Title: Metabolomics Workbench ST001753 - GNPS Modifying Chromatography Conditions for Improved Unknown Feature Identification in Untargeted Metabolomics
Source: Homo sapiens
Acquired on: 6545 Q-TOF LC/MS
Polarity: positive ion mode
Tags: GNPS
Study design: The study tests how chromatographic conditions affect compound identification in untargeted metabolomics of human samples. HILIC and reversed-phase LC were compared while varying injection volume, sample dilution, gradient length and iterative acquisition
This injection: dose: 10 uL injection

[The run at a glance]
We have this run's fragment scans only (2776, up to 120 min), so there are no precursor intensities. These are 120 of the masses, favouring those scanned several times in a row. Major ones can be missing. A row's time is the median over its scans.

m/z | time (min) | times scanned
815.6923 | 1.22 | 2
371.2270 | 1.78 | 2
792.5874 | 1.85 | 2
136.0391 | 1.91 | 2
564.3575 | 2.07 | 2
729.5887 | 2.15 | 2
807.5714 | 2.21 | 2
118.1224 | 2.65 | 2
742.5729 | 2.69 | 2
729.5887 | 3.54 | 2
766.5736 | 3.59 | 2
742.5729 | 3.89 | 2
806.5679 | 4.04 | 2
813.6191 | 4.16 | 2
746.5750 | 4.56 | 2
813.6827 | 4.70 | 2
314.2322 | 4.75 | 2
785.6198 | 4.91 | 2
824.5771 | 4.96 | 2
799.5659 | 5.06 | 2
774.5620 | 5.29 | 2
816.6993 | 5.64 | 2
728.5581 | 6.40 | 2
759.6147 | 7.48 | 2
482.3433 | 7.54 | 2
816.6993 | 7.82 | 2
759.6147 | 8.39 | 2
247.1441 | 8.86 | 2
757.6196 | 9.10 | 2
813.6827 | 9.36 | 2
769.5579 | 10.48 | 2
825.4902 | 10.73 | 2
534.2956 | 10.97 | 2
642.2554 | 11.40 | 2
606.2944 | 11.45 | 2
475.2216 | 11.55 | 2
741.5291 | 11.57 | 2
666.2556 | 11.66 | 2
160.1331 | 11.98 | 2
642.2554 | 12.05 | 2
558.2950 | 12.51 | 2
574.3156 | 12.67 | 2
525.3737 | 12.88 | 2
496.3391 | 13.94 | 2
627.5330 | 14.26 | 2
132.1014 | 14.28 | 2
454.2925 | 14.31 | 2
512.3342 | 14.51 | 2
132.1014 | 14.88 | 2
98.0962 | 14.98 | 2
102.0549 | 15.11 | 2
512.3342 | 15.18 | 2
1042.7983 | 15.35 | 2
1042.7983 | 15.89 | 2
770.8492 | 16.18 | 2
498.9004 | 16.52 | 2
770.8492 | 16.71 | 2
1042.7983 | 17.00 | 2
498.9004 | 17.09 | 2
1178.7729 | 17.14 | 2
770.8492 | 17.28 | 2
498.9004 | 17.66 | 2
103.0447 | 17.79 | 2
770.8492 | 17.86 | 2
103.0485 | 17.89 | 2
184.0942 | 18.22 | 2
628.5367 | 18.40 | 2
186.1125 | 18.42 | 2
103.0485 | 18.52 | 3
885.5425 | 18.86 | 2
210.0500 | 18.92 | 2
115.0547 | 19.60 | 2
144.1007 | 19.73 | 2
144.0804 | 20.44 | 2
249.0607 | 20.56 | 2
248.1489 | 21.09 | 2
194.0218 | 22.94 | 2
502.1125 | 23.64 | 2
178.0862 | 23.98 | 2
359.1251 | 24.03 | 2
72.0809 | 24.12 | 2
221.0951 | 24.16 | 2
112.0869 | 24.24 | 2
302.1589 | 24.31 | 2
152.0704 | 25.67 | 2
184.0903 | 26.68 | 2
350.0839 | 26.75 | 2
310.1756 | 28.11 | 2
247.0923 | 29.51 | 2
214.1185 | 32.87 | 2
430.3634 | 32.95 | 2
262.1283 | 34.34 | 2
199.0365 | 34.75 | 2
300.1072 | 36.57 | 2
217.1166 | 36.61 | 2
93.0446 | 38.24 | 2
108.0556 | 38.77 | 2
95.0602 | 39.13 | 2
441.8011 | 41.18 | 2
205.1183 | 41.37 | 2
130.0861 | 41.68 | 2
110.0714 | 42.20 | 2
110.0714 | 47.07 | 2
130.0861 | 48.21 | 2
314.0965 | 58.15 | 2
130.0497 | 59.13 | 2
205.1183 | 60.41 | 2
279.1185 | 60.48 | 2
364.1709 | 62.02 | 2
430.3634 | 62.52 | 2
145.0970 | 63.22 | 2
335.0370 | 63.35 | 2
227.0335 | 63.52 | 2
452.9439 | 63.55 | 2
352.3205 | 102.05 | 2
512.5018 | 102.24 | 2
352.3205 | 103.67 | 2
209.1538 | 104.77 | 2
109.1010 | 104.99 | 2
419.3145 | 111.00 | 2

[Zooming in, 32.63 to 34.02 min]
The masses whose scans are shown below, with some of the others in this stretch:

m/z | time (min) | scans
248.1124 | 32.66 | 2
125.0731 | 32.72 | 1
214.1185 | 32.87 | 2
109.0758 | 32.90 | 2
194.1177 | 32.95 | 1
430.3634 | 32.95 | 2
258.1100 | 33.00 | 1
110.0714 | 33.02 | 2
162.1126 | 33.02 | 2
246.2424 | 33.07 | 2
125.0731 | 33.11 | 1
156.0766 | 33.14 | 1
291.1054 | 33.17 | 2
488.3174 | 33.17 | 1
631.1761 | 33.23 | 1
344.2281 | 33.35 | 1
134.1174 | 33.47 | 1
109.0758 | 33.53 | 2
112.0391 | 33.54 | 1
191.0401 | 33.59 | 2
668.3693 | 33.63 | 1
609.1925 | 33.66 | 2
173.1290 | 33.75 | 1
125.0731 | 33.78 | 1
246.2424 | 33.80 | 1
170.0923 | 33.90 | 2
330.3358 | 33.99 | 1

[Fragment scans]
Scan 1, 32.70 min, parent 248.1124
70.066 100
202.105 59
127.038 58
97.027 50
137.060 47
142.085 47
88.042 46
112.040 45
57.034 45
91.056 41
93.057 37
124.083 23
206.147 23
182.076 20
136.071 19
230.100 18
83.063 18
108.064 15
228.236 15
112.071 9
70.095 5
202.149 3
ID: C10H18NO6+; most likely C10H17NO6 as [M+H]+. No structure assigned.

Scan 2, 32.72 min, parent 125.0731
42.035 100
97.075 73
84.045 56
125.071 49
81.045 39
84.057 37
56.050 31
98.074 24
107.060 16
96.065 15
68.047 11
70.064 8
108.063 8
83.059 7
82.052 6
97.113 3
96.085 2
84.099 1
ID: Small ions: 84.045 C4H6NO+, 56.050 C3H6N+.

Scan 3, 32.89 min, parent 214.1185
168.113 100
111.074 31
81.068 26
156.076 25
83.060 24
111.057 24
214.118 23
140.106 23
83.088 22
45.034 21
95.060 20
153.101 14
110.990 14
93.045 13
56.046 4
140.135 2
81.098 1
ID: C9H16N3O3+; most likely C9H15N3O3 as [M+H]+. No structure assigned. Estimated probability 0.95.
Possible structures for C9H15N3O3 [M+H]+ (probability):
2-(2-hydroxypropylamino)-3-(1H-imidazol-5-yl)propanoic acid, CC(O)CNC(Cc1cnc[nH]1)C(=O)O (11%)
CC(CO)NC(Cc1cnc[nH]1)C(=O)O (6%)
other (83%)
Fragment ions:
m/z 45.034 C2H5O+ (loss of C7H11N3O2)
m/z 83.060 C4H7N2+ (loss of C5H9NO3)
m/z 93.045 C5H5N2+ (loss of C4H11NO3)
m/z 95.060 C5H7N2+ (loss of C4H9NO3)
m/z 140.106 C8H14NO+ (loss of CH2N2O2)
m/z 153.101 C8H13N2O+ (loss of CH3NO2)
m/z 156.076 C6H10N3O2+ (loss of C3H6O)
m/z 168.113 C8H14N3O+ (loss of CH2O2)
m/z 214.118 precursor

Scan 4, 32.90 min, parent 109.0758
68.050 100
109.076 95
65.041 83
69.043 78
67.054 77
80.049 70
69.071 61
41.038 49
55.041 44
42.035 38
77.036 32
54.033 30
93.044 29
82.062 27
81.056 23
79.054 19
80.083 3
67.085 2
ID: The ion is C6H9N2+. Estimated probability 0.99.
Fragment ions:
m/z 41.038 C3H5+ (loss of C3H4N2)
m/z 54.033 C3H4N+ (loss of C3H5N)
m/z 67.054 C5H7+ (loss of CH2N2)
m/z 68.050 C4H6N+ (loss of C2H3N)
m/z 69.071 C5H9+ (loss of CN2)
m/z 80.049 C5H6N+ (loss of CH3N)
m/z 93.044 C5H5N2+ (loss of CH4)
m/z 109.076 precursor

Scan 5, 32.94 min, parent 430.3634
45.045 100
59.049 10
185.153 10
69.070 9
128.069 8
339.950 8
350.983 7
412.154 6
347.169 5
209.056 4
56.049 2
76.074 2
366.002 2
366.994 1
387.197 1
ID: Ranked ion formulas (unconfirmed): C23H48N3O4+ 0.63. Top candidate: [M+H]+ of C23H47N3O4. If C23H48N3O4+: fragments: 185.153 C11H21O2+, 69.070 C5H9+, 59.049 C3H7O+.

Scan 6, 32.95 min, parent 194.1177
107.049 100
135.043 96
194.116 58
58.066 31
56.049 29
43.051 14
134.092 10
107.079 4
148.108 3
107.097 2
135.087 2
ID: The ion is C11H16NO2+. Estimated probability 1.00.
Fragment ions:
m/z 56.049 C3H6N+ (loss of C8H10O2)
m/z 58.066 C3H8N+ (loss of C8H8O2)
m/z 107.049 C7H7O+ (loss of C4H9NO)
m/z 194.116 precursor

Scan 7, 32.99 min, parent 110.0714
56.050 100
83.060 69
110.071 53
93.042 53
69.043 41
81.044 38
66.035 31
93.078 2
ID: The ion is C5H8N3+. Estimated probability 1.00.
Fragment ions:
m/z 56.050 C3H6N+ (loss of C2H2N2)
m/z 81.044 C4H5N2+ (loss of CH3N)
m/z 83.060 C4H7N2+ (loss of HCN)
m/z 110.071 precursor

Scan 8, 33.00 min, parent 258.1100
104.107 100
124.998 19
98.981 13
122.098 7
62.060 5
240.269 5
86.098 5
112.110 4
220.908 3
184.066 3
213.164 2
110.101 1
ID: Ion formula probably C8H21NO6P+. Another ion of the same compound would help confirm this. Estimated probability 0.79.
Fragment ions:
m/z 62.060 C2H8NO+ (loss of C6H13O5P)
m/z 104.107 C5H14NO+ (loss of C3H7O5P)

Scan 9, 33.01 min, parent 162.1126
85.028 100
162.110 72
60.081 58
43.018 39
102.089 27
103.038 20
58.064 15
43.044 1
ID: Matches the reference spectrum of Carnitine. Formula C7H16NO3, ion [M]+, structure C[N+](C)(C)CC(O)CC(=O)O.
Fragment ions:
m/z 43.018 C2H3O+ (loss of C5H13NO2)
m/z 58.064 C3H8N+ dimethyliminium
m/z 60.081 C3H10N+ protonated trimethylamine
m/z 85.028 C4H5O2+ acylcarnitine marker
m/z 103.038 C4H7O3+ (loss of C3H9N)
m/z 162.110 precursor

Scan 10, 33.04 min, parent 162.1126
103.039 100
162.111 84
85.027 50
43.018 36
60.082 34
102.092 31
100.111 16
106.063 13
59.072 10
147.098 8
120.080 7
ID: The ion is C7H16NO3+. A better scan would help confirm this. Estimated probability 0.95.
Fragment ions:
m/z 43.018 C2H3O+ (loss of C5H13NO2)
m/z 60.082 C3H10N+ (loss of C4H6O3)
m/z 85.027 C4H5O2+
m/z 102.092 C5H12NO+ (loss of C2H4O2)
m/z 103.039 C4H7O3+ (loss of C3H9N)
m/z 162.111 precursor

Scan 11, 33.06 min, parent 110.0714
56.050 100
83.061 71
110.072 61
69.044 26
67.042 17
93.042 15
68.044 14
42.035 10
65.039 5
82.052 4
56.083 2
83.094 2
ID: The ion is C5H8N3+. A better scan would help confirm this.

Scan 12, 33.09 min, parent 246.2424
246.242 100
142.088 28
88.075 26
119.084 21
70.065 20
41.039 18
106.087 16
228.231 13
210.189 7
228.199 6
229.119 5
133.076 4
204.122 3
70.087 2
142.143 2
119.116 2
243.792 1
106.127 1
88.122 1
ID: The ion is C14H32NO2+. Estimated probability 0.94.
Fragment ions:
m/z 41.039 C3H5+
m/z 70.065 C4H8N+
m/z 88.075 C4H10NO+ (loss of C10H22O)
m/z 106.087 C4H12NO2+ (loss of C10H20)
m/z 228.231 C14H30NO+ (loss of H2O)
m/z 246.242 precursor

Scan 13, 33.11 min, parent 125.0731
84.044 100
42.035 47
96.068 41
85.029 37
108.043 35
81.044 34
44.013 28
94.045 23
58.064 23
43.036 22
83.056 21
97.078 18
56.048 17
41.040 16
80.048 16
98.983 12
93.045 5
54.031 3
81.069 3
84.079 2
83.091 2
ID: Precursor loses CO to 97.078.

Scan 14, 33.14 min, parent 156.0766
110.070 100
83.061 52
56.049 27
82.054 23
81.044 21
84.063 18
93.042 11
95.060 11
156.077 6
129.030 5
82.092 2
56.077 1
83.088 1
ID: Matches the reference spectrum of histidine. Formula C6H9N3O2, ion [M+H]+, structure NC(Cc1cnc[nH]1)C(=O)O.
Fragment ions:
m/z 56.049 C3H6N+ (loss of C3H4N2O2)
m/z 81.044 C4H5N2+ (loss of C2H5NO2)
m/z 83.061 C4H7N2+ (loss of C2H3NO2)
m/z 95.060 C5H7N2+ (loss of CH3NO2)
m/z 156.077 precursor

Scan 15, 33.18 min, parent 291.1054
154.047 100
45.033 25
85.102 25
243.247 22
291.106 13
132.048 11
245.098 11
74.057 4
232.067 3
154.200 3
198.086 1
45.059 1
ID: [M+Na]+ of C11H16N4O4, probably N-Acetyl-L-carnosine, CC(=O)NCCC(=O)NC(Cc1cnc[nH]1)C(=O)O. Estimated probability 0.82.
Possible structures for C11H16N4O4 [M+Na]+ (probability):
N-Acetyl-L-carnosine, CC(=O)NCCC(=O)NC(Cc1cnc[nH]1)C(=O)O (82%)
other (18%)
Fragment ions:
m/z 45.033 C2H5O+
m/z 154.047 C5H9NNaO3+ (loss of C6H7N3O)
m/z 291.106 precursor

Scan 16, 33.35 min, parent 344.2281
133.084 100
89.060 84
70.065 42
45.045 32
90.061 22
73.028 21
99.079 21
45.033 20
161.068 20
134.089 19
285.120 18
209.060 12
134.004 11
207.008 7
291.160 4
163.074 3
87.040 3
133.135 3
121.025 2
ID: The ion is C14H34NO8+. Much of the strong signal is not assigned to this ion.

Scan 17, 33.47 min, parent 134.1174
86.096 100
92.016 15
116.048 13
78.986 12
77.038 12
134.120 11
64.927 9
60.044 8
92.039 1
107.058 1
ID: C6H16NO2+; most likely C6H15NO2 as [M+H]+. No structure assigned. Estimated probability 0.92.
Fragment ions:
m/z 60.044 C2H6NO+ (loss of C4H10O)
m/z 86.096 C5H12N+ (loss of CH4O2)

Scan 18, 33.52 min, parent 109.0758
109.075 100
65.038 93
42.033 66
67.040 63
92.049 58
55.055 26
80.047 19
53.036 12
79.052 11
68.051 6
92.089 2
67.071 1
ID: C6H9N2+; most likely C6H8N2 as [M+H]+. No structure assigned. Estimated probability 0.99.
Fragment ions:
m/z 42.033 C2H4N+ (loss of C4H5N)
m/z 55.055 C4H7+ (loss of C2H2N2)
m/z 65.038 C5H5+ (loss of CH4N2)
m/z 92.049 C6H6N+ (loss of NH3)
m/z 109.075 precursor

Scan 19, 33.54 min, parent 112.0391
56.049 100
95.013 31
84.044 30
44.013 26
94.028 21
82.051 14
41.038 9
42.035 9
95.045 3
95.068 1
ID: C5H6NO2+; most likely C5H5NO2 as [M+H]+. No structure assigned. Estimated probability 0.89.
Fragment ions:
m/z 41.038 C3H5+ (loss of C2HNO2)
m/z 44.013 CH2NO+ (loss of C4H4O)
m/z 56.049 C3H6N+ (loss of C2O2)
m/z 84.044 C4H6NO+ (loss of CO)
m/z 94.028 C5H4NO+ (loss of H2O)
m/z 95.013 C5H3O2+ (loss of NH3)

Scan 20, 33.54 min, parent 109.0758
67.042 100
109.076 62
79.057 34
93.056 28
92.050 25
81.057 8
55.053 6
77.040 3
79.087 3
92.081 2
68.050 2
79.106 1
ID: C6H9N2+; most likely C6H8N2 as [M+H]+. No structure assigned. Estimated probability 0.91.
Possible structures for C6H8N2 [M+H]+ (probability):
pyridin-4-ylmethanamine, NCc1ccncc1 (27%)
Phenylhydrazine, NNc1ccccc1 (6%)
1-methylpyridin-4(1H)-imine, Cn1ccc(=N)cc1 (3%)
other (64%)
Fragment ions:
m/z 92.050 C6H6N+ (loss of NH3)
m/z 93.056 C6H7N+•
m/z 109.076 precursor

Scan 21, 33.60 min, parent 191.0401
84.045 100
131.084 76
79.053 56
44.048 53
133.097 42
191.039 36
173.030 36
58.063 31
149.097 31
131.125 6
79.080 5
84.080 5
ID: Precursor loses H2O to 173.030.

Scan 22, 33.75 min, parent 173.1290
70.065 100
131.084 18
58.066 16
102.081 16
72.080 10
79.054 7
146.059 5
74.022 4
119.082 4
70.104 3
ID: Ion formula probably C8H17N2O2+. May be an in-source fragment. Estimated probability 0.73.
Fragment ions:
m/z 58.066 C3H8N+ (loss of C5H9NO2)
m/z 70.065 C4H8N+ (loss of C4H9NO2)
m/z 72.080 C4H10N+ (loss of C4H7NO2)
m/z 79.054 C6H7+

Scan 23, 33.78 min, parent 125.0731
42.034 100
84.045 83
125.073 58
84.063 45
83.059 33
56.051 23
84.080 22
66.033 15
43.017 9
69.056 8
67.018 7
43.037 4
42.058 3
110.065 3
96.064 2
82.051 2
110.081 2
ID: Small ions: 67.018 C4H3O+, 42.034 C2H4N+.

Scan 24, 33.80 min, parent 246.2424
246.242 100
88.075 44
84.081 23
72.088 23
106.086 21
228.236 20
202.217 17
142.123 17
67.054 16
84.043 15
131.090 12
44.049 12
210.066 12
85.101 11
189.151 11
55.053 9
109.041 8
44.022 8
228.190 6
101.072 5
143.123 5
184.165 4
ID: The ion is C14H32NO2+.

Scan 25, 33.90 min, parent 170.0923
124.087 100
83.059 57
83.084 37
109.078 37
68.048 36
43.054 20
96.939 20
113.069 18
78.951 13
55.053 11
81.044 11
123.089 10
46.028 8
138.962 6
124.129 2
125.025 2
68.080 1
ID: C7H12N3O2+; most likely C7H11N3O2 as [M+H]+. No structure assigned. Estimated probability 0.97.
Possible structures for C7H11N3O2 [M+H]+ (probability):
1-Methyl-L-histidine, Cn1cnc(CC(N)C(=O)O)c1 (39%)
3-methylhistidine, Cn1cncc1CC(N)C(=O)O (5%)
4-[(2R)-2-aminopropyl]imidazole-1-carboxylic acid, CC(N)Cc1cn(C(=O)O)cn1 (5%)
other (51%)
Fragment ions:
m/z 43.054 C3H7+ (loss of C4H5N3O2)
m/z 46.028 CH4NO+ (loss of C6H8N2O)
m/z 55.053 C4H7+ (loss of C3H5N3O2)
m/z 68.048 C4H6N+ (loss of C3H6N2O2)
m/z 81.044 C4H5N2+ (loss of C3H7NO2)
m/z 83.059 C4H7N2+ (loss of C3H5NO2)
m/z 83.084 C6H11+ (loss of CHN3O2)
m/z 124.087 C6H10N3+ (loss of CH2O2)

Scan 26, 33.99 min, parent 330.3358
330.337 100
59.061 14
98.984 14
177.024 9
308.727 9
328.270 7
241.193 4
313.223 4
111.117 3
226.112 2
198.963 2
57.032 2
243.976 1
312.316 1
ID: Small ions: 111.117 C8H15+, 59.061 C2H7N2+.

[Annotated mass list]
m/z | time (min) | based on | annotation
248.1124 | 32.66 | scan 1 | probably C10H17NO6 [M+H]+
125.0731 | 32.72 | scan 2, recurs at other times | unassigned (perhaps background, or a peak's tail)
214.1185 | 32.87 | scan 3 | probably C9H15N3O3 [M+H]+
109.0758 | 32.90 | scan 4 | C6H9N2+
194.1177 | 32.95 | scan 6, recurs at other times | C11H16NO2+ (perhaps background, or a peak's tail)
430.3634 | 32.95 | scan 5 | unassigned
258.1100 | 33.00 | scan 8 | tentatively C8H21NO6P+
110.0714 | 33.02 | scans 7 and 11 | C5H8N3+
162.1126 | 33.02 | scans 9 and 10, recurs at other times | putatively Carnitine, C7H16NO3 [M]+ (perhaps background, or a peak's tail)
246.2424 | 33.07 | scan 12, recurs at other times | C14H32NO2+ (perhaps background, or a peak's tail)
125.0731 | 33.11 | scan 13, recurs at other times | unassigned (perhaps background, or a peak's tail)
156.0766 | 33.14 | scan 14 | putatively histidine, C6H9N3O2 [M+H]+
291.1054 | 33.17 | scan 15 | likely N-Acetyl-L-carnosine, C11H16N4O4 [M+Na]+
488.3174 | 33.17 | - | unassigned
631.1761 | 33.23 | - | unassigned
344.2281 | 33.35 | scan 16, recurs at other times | probably C14H34NO8+ (the spectrum may be mixed) (perhaps background, or a peak's tail)
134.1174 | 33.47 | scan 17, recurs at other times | probably C6H15NO2 [M+H]+ (perhaps background, or a peak's tail)
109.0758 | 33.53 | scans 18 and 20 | probably C6H8N2 [M+H]+
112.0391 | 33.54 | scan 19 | probably C5H5NO2 [M+H]+
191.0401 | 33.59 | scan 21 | unassigned
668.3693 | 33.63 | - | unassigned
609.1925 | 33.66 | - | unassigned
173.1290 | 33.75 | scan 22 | tentatively C8H17N2O2+
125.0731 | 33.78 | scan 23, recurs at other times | unassigned (perhaps background, or a peak's tail)
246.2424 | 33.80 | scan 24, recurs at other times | probably C14H32NO2+ (perhaps background, or a peak's tail)
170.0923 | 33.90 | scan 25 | probably C7H11N3O2 [M+H]+
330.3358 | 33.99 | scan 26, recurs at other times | unassigned (perhaps background, or a peak's tail)